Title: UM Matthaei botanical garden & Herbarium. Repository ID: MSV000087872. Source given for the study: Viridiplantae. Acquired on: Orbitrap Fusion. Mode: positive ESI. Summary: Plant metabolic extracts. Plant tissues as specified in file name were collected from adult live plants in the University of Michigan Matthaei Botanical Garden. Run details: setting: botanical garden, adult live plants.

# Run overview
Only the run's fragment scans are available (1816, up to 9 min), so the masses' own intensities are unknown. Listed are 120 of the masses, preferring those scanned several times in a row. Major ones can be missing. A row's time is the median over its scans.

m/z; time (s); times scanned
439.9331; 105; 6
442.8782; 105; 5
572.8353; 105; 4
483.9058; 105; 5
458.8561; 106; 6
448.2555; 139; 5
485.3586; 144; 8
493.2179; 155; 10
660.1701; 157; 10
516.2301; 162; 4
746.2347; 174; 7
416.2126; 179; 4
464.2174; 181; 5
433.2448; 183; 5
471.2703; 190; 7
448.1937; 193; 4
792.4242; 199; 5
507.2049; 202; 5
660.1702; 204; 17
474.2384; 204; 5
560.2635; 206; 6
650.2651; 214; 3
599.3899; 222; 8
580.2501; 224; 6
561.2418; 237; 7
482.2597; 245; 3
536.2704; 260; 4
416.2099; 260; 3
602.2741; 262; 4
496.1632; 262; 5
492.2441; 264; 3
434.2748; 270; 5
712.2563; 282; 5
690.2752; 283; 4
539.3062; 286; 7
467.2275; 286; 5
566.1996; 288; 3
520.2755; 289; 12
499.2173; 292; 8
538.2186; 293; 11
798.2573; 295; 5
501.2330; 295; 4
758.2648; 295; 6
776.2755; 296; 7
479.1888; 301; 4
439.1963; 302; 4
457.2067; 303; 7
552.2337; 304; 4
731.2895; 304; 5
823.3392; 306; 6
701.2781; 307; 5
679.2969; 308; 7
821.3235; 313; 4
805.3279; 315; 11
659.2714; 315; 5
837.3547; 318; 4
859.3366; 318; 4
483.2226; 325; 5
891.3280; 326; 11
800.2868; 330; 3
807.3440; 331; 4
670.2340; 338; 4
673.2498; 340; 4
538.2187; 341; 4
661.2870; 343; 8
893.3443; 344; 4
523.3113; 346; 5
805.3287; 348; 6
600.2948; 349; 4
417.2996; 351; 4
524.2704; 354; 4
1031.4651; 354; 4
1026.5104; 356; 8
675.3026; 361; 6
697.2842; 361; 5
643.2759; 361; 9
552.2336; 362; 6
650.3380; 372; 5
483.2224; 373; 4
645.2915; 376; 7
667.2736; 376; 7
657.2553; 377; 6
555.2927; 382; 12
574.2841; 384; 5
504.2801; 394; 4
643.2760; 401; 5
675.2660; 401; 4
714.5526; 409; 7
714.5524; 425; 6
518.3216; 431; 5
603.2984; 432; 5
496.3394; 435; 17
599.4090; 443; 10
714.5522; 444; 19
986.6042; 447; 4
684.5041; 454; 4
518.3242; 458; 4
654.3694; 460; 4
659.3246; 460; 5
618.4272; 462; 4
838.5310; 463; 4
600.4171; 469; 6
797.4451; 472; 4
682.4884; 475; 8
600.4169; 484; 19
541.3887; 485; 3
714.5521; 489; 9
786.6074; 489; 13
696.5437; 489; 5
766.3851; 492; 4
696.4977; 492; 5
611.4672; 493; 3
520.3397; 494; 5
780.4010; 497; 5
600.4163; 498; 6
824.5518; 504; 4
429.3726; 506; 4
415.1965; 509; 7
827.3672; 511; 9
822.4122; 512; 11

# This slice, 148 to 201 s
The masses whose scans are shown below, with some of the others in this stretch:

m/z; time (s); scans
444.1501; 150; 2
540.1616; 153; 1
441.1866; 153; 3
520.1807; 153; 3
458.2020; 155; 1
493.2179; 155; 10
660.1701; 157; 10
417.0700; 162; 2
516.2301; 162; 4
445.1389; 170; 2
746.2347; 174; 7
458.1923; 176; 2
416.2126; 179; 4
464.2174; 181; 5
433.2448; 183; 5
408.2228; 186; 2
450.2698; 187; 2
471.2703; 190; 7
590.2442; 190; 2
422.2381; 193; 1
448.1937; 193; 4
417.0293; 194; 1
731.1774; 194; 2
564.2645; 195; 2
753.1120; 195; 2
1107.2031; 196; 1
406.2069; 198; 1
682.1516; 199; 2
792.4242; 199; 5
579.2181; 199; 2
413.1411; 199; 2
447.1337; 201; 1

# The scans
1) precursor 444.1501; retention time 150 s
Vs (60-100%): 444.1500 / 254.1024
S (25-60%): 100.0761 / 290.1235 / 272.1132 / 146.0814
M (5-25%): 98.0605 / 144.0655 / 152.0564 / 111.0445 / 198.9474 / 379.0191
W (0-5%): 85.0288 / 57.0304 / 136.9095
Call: Precursor ion composition C19H26NO11+; no structure assigned.
Peaks: 85.0288 C4H5O2+; 111.0445 C6H7O2+; 152.0564 C4H10NO5+; 254.1024 C12H16NO5+; 272.1132 C12H18NO6+; 290.1235 C12H20NO7+; 444.1500 C19H26NO11+ (precursor)

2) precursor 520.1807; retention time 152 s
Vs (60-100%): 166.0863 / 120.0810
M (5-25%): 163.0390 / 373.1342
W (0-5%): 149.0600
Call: Formula candidates: C25H30NO11+ 0.89. If right, neutral C25H26O11, [M+NH4]+. Under C25H30NO11+: assigned product ions: 166.0863 C9H12NO2+, 163.0390 C9H7O3+, 149.0600 C9H9O2+.

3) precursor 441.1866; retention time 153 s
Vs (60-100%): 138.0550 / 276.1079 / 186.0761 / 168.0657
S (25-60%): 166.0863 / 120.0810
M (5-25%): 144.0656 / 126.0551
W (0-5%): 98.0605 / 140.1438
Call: Likely formula C20H28N2O9 ([M+H]+, ion C20H29N2O9+). Estimated probability 1.00.
Peaks: 120.0810 C8H10N+; 126.0551 C6H8NO2+; 138.0550 C7H8NO2+; 144.0656 C6H10NO3+; 166.0863 C9H12NO2+; 168.0657 C8H10NO3+; 186.0761 C8H12NO4+; 276.1079 C11H18NO7+

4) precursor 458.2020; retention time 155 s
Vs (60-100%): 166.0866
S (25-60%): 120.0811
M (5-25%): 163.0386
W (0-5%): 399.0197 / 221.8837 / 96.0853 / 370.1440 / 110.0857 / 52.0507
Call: Ion formula probably C21H32NO10+. Estimated probability 0.51.
Peaks: 120.0811 C8H10N+; 163.0386 C9H7O3+; 166.0866 C9H12NO2+

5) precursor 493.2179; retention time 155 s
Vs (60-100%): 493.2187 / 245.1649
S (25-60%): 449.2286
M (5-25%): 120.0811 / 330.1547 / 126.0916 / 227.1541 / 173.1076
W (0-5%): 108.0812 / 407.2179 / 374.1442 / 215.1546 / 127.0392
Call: Losses from the precursor: CO2 to 449.2286. Formula candidates: C24H33N2O9+ 0.55. Under C24H33N2O9+: fragment formulas: 449.2286 C23H33N2O7+, 407.2179 C21H31N2O6+, 374.1442 C16H24NO9+, 330.1547 C15H24NO7+, 245.1649 C15H21N2O+, 227.1541 C15H19N2+, 173.1076 C11H13N2+, 126.0916 C7H12NO+, 120.0811 C8H10N+, 108.0812 C7H10N+.

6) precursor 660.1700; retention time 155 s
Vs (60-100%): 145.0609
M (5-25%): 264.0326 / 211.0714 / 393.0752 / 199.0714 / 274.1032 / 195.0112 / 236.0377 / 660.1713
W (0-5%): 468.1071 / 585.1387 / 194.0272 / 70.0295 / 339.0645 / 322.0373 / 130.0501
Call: Likely formula C26H33N3O15S ([M+H]+, ion C26H34N3O15S+). Estimated probability 0.87. Likely class: Carboxylic acids and derivatives.
Peaks: 145.0609 C5H9N2O3+; 195.0112 C9H7O3S+; 199.0714 C8H11N2O4+; 211.0714 C9H11N2O4+; 236.0377 C11H10NO3S+; 264.0326 C12H10NO4S+; 274.1032 C10H16N3O6+; 393.0752 C17H17N2O7S+; 468.1071 C19H22N3O9S+; 660.1713 C26H34N3O15S+ (precursor)

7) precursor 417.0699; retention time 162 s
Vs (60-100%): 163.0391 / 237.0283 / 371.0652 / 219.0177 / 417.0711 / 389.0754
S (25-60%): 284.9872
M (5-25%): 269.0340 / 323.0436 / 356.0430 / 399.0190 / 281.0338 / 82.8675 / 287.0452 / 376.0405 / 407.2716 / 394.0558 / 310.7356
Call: Likely metal adduct ion. A better scan would help confirm this. Estimated probability 0.72.

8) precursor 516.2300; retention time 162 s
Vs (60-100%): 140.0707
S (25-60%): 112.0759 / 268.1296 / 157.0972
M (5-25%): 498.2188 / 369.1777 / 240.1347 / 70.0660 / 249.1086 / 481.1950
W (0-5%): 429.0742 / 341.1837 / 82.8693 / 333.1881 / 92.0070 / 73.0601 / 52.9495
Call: Likely formula C21H33N5O10 ([M+H]+, ion C21H34N5O10+). Estimated probability 1.00.
Possible structures for C21H33N5O10 [M+H]+ (probability): CC(=O)N1CCCC1C(=O)NC(CCC(N)=O)C(=O)NC(C(=O)NC(CCC(=O)O)C(=O)O)C(C)O (in silico) (0.19); none of these (0.81)
Peaks: 70.0660 C4H8N+; 112.0759 C6H10NO+; 140.0707 C7H10NO2+; 157.0972 C7H13N2O2+; 240.1347 C11H18N3O3+; 249.1086 C9H17N2O6+; 268.1296 C12H18N3O4+; 369.1777 C16H25N4O6+; 481.1950 C21H29N4O9+ loss of H2O + NH3; 498.2188 C21H32N5O9+ loss of H2O

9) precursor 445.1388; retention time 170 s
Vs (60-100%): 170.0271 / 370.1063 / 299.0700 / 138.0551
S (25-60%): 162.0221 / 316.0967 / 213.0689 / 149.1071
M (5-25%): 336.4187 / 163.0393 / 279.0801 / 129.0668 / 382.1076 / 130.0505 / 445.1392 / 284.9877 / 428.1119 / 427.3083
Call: Likely formula C17H24N4O8S ([M+H]+, ion C17H25N4O8S+). Estimated probability 0.95.
Possible structures for C17H24N4O8S [M+H]+ (probability): NC(CCC(=O)NC(CSCCCN1C(=O)C=CC1=O)C(=O)NCC(=O)O)C(=O)O (in silico) (0.15); CC1=CC(=O)N(CCSCC(NC(=O)CCC(N)C(=O)O)C(=O)NCC(=O)O)C1=O (in silico) (0.03); none of these (0.82)
Peaks: 129.0668 C5H9N2O2+; 130.0505 C5H8NO3+; 138.0551 C7H8NO2+; 149.1071 C9H13N2+; 162.0221 C5H8NO3S+; 163.0393 C9H7O3+; 170.0271 C7H8NO2S+; 213.0689 C9H13N2O2S+; 279.0801 C13H15N2O3S+; 299.0700 C12H15N2O5S+; 316.0967 C12H18N3O5S+; 370.1063 C15H20N3O6S+ loss of C2H5NO2; 382.1076 C16H20N3O6S+ loss of CH5NO2; 428.1119 C17H22N3O8S+ loss of NH3; 445.1392 C17H25N4O8S+ (precursor)

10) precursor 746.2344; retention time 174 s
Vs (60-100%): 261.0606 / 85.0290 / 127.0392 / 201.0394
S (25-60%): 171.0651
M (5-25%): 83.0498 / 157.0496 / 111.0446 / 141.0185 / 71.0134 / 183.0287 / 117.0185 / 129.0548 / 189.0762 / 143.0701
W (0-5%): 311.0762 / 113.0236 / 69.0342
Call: Likely formula C28H40O22 ([M+NH4]+, ion C28H44NO22+). Estimated probability 0.84.
Peaks: 69.0342 C4H5O+; 71.0134 C3H3O2+; 83.0498 C5H7O+; 85.0290 C4H5O2+; 111.0446 C6H7O2+; 113.0236 C5H5O3+; 117.0185 C4H5O4+; 127.0392 C6H7O3+; 129.0548 C6H9O3+; 141.0185 C6H5O4+; 143.0701 C7H11O3+; 157.0496 C7H9O4+; 171.0651 C8H11O4+; 183.0287 C8H7O5+; 189.0762 C8H13O5+; 201.0394 C8H9O6+; 261.0606 C10H13O8+; 311.0762 C14H15O8+

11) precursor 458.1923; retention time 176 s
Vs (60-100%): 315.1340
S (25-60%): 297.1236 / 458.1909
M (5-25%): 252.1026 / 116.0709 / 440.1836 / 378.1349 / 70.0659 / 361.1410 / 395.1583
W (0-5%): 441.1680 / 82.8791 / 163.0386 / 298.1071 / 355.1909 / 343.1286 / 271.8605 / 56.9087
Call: Likely formula C23H27N3O7 ([M+H]+, ion C23H28N3O7+). Estimated probability 0.94. Likely class: Carboxylic acids and derivatives.
Possible structures for C23H27N3O7 [M+H]+ (probability): NC(Cc1ccc(O)c(-c2cc(CC(N)C(=O)N3CCCC3C(=O)O)ccc2O)c1)C(=O)O (in silico) (0.15); none of these (0.85)
Peaks: 70.0659 C4H8N+; 116.0709 C5H10NO2+; 252.1026 C16H14NO2+; 297.1236 C17H17N2O3+; 315.1340 C17H19N2O4+; 361.1410 C18H21N2O6+ loss of C5H7NO; 378.1349 C22H20NO5+; 440.1836 C23H26N3O6+ loss of H2O; 458.1909 C23H28N3O7+ (precursor)

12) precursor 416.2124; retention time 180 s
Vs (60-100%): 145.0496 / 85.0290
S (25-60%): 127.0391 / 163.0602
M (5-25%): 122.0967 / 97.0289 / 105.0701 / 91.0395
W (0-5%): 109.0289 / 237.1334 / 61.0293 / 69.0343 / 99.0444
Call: Ion formula C16H34NO11+; adduct and structure open. Estimated probability 0.90.
Peaks: 85.0290 C4H5O2+; 91.0395 C3H7O3+; 97.0289 C5H5O2+; 105.0701 C8H9+; 109.0289 C6H5O2+; 127.0391 C6H7O3+; 145.0496 C6H9O4+; 163.0602 C6H11O5+

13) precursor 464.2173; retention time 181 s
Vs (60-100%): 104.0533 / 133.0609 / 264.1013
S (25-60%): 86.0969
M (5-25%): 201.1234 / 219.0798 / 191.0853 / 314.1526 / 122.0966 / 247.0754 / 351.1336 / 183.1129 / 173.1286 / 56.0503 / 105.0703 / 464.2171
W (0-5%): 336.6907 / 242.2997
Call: Likely formula C18H33N5O7S ([M+H]+, ion C18H34N5O7S+). Estimated probability 0.99.
Possible structures for C18H33N5O7S [M+H]+ (probability): CCC(C)C(N)C(=O)NC(CO)C(=O)NC(CCSC)C(=O)NC(CC(N)=O)C(=O)O (in silico) (0.13); none of these (0.87)
Peaks: 56.0503 C3H6N+; 86.0969 C5H12N+; 104.0533 C4H10NS+; 105.0703 C8H9+; 122.0966 C8H12N+; 133.0609 C4H9N2O3+; 173.1286 C8H17N2O2+; 183.1129 C9H15N2O2+; 201.1234 C9H17N2O3+; 264.1013 C9H18N3O4S+; 314.1526 C14H24N3O3S+; 351.1336 C12H23N4O6S+; 464.2171 C18H34N5O7S+ (precursor)

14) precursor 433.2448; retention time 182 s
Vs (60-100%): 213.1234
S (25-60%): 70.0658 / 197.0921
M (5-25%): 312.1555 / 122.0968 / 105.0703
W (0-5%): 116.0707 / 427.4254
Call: Small ions: 122.0968 C8H12N+, 105.0703 C8H9+.

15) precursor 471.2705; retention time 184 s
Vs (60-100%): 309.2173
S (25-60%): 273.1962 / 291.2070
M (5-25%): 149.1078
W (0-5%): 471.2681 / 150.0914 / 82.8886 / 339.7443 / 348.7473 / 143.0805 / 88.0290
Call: Likely formula C23H38N2O8 ([M+H]+, ion C23H39N2O8+). Estimated probability 0.85.
Peaks: 149.1078 C9H13N2+; 273.1962 C17H25N2O+; 291.2070 C17H27N2O2+; 309.2173 C17H29N2O3+; 471.2681 C23H39N2O8+ (precursor)

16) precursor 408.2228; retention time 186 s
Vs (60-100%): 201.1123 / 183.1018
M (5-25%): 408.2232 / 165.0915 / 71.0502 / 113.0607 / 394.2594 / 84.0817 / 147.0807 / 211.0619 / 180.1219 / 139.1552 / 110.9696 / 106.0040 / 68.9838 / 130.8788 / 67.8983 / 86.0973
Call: Small ions: 165.0915 C10H13O2+. Formula candidates: C18H34NO9+ 0.26.

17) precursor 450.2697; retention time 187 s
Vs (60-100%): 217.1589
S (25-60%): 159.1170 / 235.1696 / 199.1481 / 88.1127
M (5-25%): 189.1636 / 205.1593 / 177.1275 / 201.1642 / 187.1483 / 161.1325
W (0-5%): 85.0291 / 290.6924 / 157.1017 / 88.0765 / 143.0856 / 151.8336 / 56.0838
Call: Ion formula C21H40NO9+; adduct and structure open. Estimated probability 1.00.
Peaks: 85.0291 C4H5O2+; 157.1017 C12H13+; 159.1170 C12H15+; 161.1325 C12H17+; 177.1275 C12H17O+; 187.1483 C14H19+; 189.1636 C14H21+; 199.1481 C15H19+; 201.1642 C15H21+; 205.1593 C14H21O+; 217.1589 C15H21O+; 235.1696 C15H23O2+

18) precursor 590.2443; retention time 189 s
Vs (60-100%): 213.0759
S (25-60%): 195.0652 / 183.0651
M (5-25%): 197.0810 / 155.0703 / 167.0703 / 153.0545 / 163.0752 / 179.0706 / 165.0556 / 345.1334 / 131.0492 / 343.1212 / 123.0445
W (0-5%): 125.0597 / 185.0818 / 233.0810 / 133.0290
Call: Likely formula C26H36O14 ([M+NH4]+, ion C26H40NO14+). Estimated probability 0.99.
Peaks: 123.0445 C7H7O2+; 125.0597 C7H9O2+; 131.0492 C9H7O+; 153.0545 C8H9O3+; 155.0703 C8H11O3+; 163.0752 C10H11O2+; 165.0556 C9H9O3+; 167.0703 C9H11O3+; 179.0706 C10H11O3+; 183.0651 C9H11O4+; 185.0818 C9H13O4+; 195.0652 C10H11O4+; 197.0810 C10H13O4+; 213.0759 C10H13O5+

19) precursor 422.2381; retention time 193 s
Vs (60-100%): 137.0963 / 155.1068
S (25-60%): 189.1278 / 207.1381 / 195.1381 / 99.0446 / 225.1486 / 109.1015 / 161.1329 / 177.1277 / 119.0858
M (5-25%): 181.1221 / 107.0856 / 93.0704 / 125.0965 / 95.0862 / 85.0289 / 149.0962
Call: Likely formula C19H32O9 ([M+NH4]+, ion C19H36NO9+). Estimated probability 0.98.
Peaks: 85.0289 C4H5O2+; 93.0704 C7H9+; 95.0862 C7H11+; 99.0446 C5H7O2+; 107.0856 C8H11+; 109.1015 C8H13+; 119.0858 C9H11+; 125.0965 C8H13O+; 137.0963 C9H13O+; 149.0962 C10H13O+; 155.1068 C9H15O2+; 161.1329 C12H17+; 177.1277 C12H17O+; 181.1221 C11H17O2+; 189.1278 C13H17O+; 195.1381 C12H19O2+; 207.1381 C13H19O2+; 225.1486 C13H21O3+

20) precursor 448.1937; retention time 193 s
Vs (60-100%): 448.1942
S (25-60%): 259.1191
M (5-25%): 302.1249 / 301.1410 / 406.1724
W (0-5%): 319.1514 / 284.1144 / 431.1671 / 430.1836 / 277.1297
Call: Likely formula C19H25N7O6 ([M+H]+, ion C19H26N7O6+). Estimated probability 0.96.
Possible structures for C19H25N7O6 [M+H]+ (probability): NC1=NC2NCC(CNc3ccc(C(=O)NC(CCC(=O)O)C(=O)O)cc3)NC2C(=O)N1 (0.57); none of these (0.43)
Peaks: 259.1191 C13H15N4O2+; 284.1144 C14H14N5O2+; 301.1410 C14H17N6O2+; 302.1249 C14H16N5O3+; 319.1514 C14H19N6O3+; 406.1724 C18H24N5O6+ loss of CH2N2; 431.1671 C19H23N6O6+ loss of NH3; 448.1942 C19H26N7O6+ (precursor)

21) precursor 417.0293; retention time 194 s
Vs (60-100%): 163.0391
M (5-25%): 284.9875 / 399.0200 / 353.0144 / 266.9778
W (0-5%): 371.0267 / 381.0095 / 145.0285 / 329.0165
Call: Formula only (level 4): ion C15H13O14+; adduct uncertain.
Peaks: 163.0391 C9H7O3+; 353.0144 C14H9O11+ loss of CH2O2 + H2O; 399.0200 C15H11O13+ loss of H2O

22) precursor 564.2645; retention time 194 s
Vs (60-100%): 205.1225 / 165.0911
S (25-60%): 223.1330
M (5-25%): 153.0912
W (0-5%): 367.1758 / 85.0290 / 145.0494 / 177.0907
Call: Likely formula C25H38O13 ([M+NH4]+, ion C25H42NO13+). Estimated probability 0.95.
Peaks: 153.0912 C9H13O2+; 165.0911 C10H13O2+; 205.1225 C13H17O2+; 223.1330 C13H19O3+; 367.1758 C19H27O7+

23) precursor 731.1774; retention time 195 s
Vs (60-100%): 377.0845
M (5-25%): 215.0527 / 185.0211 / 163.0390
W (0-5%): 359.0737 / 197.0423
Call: Ion formula C32H36NaO18+; adduct and structure open. Estimated probability 0.98.
Peaks: 163.0390 C9H7O3+; 185.0211 C9H6NaO3+; 215.0527 C7H12NaO6+; 377.0845 C16H18NaO9+

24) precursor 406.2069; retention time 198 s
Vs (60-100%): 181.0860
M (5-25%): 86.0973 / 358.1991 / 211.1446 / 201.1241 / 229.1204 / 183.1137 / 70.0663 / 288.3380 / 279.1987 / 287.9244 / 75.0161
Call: Ion formula probably C18H32NO9+. A better scan would help confirm this. Estimated probability 0.79.
Peaks: 86.0973 C5H12N+; 181.0860 C10H13O3+

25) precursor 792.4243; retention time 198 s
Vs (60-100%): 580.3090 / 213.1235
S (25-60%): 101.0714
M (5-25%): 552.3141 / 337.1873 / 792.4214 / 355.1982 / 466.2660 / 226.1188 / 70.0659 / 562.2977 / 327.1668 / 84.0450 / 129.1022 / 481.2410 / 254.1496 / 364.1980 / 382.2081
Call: Likely formula C36H57N9O11 ([M+H]+, ion C36H58N9O11+). Estimated probability 0.93.
Peaks: 70.0659 C4H8N+; 84.0450 C4H6NO+; 101.0714 C4H9N2O+; 129.1022 C6H13N2O+; 213.1235 C10H17N2O3+; 226.1188 C10H16N3O3+; 254.1496 C12H20N3O3+; 327.1668 C14H23N4O5+; 580.3090 C26H42N7O8+; 792.4214 C36H58N9O11+ (precursor)

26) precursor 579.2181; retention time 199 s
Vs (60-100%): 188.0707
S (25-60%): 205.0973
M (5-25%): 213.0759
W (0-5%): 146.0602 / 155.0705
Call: Ion formula probably C27H35N2O12+. Estimated probability 0.57.
Peaks: 146.0602 C9H8NO+; 188.0707 C11H10NO2+; 205.0973 C11H13N2O2+; 213.0759 C10H13O5+

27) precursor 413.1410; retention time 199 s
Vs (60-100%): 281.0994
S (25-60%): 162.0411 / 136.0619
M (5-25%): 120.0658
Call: Putatively N6-Threonylcarbamoyladenosine (C15H20N6O8, [M+H]+): CC(O)C(NC(=O)Nc1ncnc2c1ncn2C1OC(CO)C(O)C1O)C(=O)O.
Peaks: 120.0658 C4H10NO3+ (piece *NC(C(=O)O)C(C)O); 136.0619 C5H6N5+ protonated adenine; 162.0411 C6H4N5O+; 281.0994 C10H13N6O4+ (piece *n1cnc2c(NC(=O)NC(C(=O)O)C(C)O)ncnc21)

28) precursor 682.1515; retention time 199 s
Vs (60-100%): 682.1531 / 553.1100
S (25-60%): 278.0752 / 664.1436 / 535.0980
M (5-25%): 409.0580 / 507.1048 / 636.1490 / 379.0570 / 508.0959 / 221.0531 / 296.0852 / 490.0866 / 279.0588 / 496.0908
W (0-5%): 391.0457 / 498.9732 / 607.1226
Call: Likely formula C26H33N3O15S ([M+Na]+, ion C26H33N3NaO15S+). Estimated probability 0.84. Likely class: Carboxylic acids and derivatives. This ion alone may not settle the call.
Peaks: 221.0531 C8H10N2NaO4+; 379.0570 C14H16N2NaO7S+; 490.0866 C15H24NO15S+; 553.1100 C21H26N2NaO12S+; 636.1490 C25H31N3NaO13S+ loss of CH2O2; 664.1436 C26H31N3NaO14S+ loss of H2O; 682.1531 C26H33N3NaO15S+ (precursor)

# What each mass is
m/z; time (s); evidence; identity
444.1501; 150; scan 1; C19H26NO11+
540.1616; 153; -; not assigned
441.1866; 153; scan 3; probably C20H28N2O9 [M+H]+
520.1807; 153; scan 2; not assigned
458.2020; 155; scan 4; tentatively C21H32NO10+
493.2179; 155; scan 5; not assigned
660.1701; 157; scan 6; probably C26H33N3O15S [M+H]+
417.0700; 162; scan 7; probably a metal adduct ion
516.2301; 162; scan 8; probably C21H33N5O10 [M+H]+
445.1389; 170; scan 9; probably C17H24N4O8S [M+H]+
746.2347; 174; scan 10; probably C28H40O22 [M+NH4]+
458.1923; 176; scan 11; probably C23H27N3O7 [M+H]+
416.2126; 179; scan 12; C16H34NO11+
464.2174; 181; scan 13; probably C18H33N5O7S [M+H]+
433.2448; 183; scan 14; not assigned
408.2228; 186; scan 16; not assigned
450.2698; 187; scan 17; C21H40NO9+
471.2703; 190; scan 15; probably C23H38N2O8 [M+H]+
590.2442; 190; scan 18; probably C26H36O14 [M+NH4]+
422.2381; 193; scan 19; probably C19H32O9 [M+NH4]+
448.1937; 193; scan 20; probably C19H25N7O6 [M+H]+
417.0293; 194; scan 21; C15H13O14+
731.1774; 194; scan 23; C32H36NaO18+
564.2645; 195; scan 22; probably C25H38O13 [M+NH4]+
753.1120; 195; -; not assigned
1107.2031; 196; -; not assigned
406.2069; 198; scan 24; tentatively C18H32NO9+
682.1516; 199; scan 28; probably C26H33N3O15S [M+Na]+
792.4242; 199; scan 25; probably C36H57N9O11 [M+H]+
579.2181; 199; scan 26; tentatively C27H35N2O12+
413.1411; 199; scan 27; putatively N6-Threonylcarbamoyladenosine, C15H20N6O8 [M+H]+
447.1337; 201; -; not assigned